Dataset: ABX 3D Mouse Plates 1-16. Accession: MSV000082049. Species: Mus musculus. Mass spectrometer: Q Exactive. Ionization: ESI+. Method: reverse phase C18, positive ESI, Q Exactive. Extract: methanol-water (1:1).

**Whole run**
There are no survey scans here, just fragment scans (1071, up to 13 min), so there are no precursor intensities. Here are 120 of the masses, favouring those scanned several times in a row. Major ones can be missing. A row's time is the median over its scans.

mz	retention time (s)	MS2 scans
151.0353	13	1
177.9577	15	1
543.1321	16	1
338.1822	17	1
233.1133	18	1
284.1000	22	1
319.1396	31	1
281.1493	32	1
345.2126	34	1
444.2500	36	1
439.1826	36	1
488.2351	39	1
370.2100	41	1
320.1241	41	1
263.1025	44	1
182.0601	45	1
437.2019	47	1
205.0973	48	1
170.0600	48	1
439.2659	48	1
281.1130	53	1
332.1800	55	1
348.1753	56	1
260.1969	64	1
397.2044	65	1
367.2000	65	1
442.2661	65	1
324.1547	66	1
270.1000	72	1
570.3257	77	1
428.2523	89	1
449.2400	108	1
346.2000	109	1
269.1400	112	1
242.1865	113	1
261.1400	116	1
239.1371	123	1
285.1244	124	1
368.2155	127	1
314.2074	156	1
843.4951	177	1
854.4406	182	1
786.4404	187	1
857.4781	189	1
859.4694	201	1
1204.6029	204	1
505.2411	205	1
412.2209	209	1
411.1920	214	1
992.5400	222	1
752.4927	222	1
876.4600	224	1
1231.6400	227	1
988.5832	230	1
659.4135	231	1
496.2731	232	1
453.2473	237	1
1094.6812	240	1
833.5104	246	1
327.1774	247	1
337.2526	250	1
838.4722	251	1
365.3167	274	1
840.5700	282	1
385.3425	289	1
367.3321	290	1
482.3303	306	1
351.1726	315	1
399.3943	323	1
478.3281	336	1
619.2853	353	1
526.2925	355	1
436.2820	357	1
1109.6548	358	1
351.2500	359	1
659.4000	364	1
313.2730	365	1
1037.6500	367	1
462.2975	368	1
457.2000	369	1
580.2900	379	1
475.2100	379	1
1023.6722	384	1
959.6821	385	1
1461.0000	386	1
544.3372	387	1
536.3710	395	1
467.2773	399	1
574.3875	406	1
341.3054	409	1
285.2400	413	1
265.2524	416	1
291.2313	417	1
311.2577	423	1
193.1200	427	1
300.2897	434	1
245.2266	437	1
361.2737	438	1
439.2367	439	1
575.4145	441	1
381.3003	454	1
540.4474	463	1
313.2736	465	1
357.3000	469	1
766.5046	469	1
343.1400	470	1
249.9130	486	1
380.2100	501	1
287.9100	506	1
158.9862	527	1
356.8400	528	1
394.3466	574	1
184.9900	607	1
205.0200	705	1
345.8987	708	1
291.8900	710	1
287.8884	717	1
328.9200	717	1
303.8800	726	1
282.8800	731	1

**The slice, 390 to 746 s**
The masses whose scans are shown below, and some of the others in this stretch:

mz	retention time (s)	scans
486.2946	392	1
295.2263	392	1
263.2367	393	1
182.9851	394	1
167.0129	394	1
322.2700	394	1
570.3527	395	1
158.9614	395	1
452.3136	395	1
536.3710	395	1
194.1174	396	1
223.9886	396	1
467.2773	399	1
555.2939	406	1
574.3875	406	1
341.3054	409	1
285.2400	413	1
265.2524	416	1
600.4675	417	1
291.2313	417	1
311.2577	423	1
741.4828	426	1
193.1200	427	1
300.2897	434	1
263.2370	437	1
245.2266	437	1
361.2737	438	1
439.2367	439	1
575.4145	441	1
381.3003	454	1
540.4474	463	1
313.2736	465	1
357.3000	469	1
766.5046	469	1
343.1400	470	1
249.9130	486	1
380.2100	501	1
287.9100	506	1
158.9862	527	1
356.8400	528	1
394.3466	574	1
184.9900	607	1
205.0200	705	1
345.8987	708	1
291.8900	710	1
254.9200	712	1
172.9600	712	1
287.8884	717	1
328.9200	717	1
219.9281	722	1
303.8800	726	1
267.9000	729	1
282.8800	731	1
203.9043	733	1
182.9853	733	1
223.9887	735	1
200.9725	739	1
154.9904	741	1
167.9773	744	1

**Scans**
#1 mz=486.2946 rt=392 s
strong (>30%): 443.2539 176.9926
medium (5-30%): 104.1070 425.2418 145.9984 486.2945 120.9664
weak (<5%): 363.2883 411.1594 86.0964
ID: Probably LPE O-18:2, C23H46NO6P, as [M+Na]+.
Annotated peaks:
  104.1070 = C5H14NO+
  145.9984 = C2H6NNaO3P+
  176.9926 = C3H7NaO5P+
  363.2883 = C21H40NaO3+
  425.2418 = C21H39NaO5P+ (C2H7NO lost)
  443.2539 = C21H41NaO6P+ (C2H5N lost)
  486.2945 = C23H46NNaO6P+ precursor

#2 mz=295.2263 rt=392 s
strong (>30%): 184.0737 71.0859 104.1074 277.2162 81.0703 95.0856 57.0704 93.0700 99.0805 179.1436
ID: Precursor loses H2O to 277.2162. Low-mass fragments fit 104.1074 C5H14NO+, 99.0805 C6H11O+, 95.0856 C7H11+, 93.0700 C7H9+, 81.0703 C6H9+, 71.0859 C5H11+, 57.0704 C4H9+. Commonly read as 104.1074 (choline), though other structures fit.

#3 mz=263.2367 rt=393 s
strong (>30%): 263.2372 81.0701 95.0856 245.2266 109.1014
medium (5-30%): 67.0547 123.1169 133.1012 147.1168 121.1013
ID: The ion is C18H31O+. Class: Fatty Acyls.
Annotated peaks:
  67.0547 = C5H7+
  81.0701 = C6H9+
  95.0856 = C7H11+
  109.1014 = C8H13+
  121.1013 = C9H13+
  123.1169 = C9H15+
  133.1012 = C10H13+
  147.1168 = C11H15+
  245.2266 = C18H29+ (H2O lost)
  263.2372 = C18H31O+ precursor

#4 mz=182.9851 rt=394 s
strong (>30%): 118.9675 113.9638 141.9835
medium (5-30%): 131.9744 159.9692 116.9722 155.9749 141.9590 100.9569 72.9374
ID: Reads as inorganic or metal-containing ion.

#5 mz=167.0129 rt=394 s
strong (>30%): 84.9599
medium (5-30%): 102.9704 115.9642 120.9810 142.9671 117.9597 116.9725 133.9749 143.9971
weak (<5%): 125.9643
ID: Reads as inorganic or metal-containing ion.

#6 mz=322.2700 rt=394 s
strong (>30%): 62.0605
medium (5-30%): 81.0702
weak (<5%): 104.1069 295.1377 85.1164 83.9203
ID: Low-mass fragments fit 81.0702 C6H9+, 62.0605 C2H8NO+.

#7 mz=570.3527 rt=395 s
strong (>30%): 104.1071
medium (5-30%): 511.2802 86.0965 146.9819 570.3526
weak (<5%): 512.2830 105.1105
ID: Tentatively the lipid LPC 20:2 (C28H54NO7P, [M+Na]+).
Annotated peaks:
  86.0965 = C5H12N+
  104.1071 = C5H14NO+
  146.9819 = C2H5NaO4P+
  511.2802 = C25H45NaO7P+ (C3H9N lost)
  570.3526 = C28H54NNaO7P+ precursor

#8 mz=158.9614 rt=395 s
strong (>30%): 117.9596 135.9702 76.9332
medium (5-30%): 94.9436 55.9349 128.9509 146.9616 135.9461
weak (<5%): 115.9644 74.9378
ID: Reads as salt cluster ion.

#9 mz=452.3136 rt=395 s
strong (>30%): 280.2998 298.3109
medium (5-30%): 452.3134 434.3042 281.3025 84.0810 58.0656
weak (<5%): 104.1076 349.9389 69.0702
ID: Tentatively the lipid LPE O-17:1 (C22H46NO6P, [M+H]+).
Annotated peaks:
  58.0656 = C3H8N+
  84.0810 = C5H10N+
  104.1076 = C5H14NO+
  280.2998 = C19H38N+
  298.3109 = C19H40NO+
  434.3042 = C22H45NO5P+ (H2O lost)
  452.3134 = C22H47NO6P+ precursor

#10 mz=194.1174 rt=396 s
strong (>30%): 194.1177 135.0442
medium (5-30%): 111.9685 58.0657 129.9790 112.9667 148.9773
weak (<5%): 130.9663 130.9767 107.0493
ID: C11H16NO2+; most likely C11H16NO2 as [M]+. No structure assigned.
Annotated peaks:
  58.0657 = C3H8N+
  135.0442 = C8H7O2+ (C3H9N lost)
  194.1177 = C11H16NO2+ precursor
Chance of each structure for C11H16NO2 [M]+:
  (4-carboxyphenyl)methyl-trimethylazanium, C[N+](C)(C)Cc1ccc(C(=O)O)cc1: 0.51
  not listed: 0.49

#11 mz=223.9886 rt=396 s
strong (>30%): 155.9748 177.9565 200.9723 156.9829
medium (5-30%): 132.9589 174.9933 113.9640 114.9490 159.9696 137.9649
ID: Reads as inorganic or metal-containing ion.

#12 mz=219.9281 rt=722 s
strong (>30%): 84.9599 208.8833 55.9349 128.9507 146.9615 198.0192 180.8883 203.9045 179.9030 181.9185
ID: Reads as inorganic or metal-containing ion.

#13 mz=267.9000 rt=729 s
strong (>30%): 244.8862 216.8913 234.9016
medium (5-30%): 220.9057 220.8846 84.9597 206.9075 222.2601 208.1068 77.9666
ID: Reads as inorganic or metal-containing ion.

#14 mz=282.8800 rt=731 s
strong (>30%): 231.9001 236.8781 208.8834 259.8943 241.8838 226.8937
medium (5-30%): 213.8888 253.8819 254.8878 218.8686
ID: Reads as inorganic or metal-containing ion.

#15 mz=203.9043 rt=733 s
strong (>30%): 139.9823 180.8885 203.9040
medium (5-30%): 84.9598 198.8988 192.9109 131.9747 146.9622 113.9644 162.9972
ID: Reads as inorganic or metal-containing ion.

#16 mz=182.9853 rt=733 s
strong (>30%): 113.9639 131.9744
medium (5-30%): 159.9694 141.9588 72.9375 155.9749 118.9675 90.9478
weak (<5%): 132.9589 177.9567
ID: Reads as inorganic or metal-containing ion.

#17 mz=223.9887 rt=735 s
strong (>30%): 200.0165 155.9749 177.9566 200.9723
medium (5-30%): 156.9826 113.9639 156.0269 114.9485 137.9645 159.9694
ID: Reads as inorganic or metal-containing ion. This scan alone may not settle the call.

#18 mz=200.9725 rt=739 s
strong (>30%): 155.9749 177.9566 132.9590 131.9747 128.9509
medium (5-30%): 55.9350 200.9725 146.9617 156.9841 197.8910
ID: Reads as inorganic or metal-containing ion.

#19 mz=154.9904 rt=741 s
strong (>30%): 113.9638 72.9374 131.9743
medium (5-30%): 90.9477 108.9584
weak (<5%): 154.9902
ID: Reads as inorganic or metal-containing ion.

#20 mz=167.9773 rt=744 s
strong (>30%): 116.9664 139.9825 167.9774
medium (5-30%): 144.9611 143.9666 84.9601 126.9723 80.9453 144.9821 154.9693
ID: Reads as inorganic or metal-containing ion.

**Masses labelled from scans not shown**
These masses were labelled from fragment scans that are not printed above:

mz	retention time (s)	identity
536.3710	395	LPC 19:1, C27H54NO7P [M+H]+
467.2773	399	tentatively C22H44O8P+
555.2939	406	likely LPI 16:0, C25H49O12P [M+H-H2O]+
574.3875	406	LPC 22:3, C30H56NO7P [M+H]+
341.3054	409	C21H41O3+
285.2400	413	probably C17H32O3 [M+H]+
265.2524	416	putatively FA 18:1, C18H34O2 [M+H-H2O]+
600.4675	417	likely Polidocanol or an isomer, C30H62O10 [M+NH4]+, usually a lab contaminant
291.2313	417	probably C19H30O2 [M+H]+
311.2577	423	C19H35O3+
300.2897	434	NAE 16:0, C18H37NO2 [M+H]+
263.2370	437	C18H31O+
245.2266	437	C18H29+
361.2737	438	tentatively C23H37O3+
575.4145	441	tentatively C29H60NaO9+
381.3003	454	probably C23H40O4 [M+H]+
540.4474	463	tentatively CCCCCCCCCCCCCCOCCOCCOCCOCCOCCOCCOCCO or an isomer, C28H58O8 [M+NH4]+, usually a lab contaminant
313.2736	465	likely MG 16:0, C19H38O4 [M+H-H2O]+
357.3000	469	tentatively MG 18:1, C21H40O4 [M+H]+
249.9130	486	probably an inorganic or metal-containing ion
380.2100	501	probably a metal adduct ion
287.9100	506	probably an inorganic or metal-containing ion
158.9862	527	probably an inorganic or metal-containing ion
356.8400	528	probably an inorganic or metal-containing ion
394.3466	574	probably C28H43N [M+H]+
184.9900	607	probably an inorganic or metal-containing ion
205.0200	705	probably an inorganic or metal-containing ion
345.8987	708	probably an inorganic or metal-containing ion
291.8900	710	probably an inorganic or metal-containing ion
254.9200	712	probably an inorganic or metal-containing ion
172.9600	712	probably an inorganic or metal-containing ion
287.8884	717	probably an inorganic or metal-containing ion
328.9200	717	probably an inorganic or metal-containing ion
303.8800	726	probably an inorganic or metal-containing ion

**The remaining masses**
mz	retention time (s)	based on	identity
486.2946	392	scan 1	likely LPE O-18:2, C23H46NO6P [M+Na]+
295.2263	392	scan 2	unknown
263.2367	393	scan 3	C18H31O+
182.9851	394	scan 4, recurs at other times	probably an inorganic or metal-containing ion (perhaps background, or a peak's tail)
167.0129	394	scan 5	probably an inorganic or metal-containing ion
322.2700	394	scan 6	unknown
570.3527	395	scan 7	tentatively LPC 20:2, C28H54NO7P [M+Na]+
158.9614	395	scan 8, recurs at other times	probably a salt cluster ion (perhaps background, or a peak's tail)
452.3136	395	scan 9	tentatively LPE O-17:1, C22H46NO6P [M+H]+
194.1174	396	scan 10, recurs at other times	probably C11H16NO2 [M]+ (perhaps background, or a peak's tail)
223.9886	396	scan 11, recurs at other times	probably an inorganic or metal-containing ion (perhaps background, or a peak's tail)
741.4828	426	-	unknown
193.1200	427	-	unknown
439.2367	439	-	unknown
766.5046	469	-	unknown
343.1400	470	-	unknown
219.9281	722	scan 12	probably an inorganic or metal-containing ion
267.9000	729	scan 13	probably an inorganic or metal-containing ion
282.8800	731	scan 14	probably an inorganic or metal-containing ion
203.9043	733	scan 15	probably an inorganic or metal-containing ion
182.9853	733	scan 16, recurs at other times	probably an inorganic or metal-containing ion (perhaps background, or a peak's tail)
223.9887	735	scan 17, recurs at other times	probably an inorganic or metal-containing ion (perhaps background, or a peak's tail)
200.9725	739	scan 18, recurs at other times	probably an inorganic or metal-containing ion (perhaps background, or a peak's tail)
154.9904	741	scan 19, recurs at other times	probably an inorganic or metal-containing ion (perhaps background, or a peak's tail)
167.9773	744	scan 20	probably an inorganic or metal-containing ion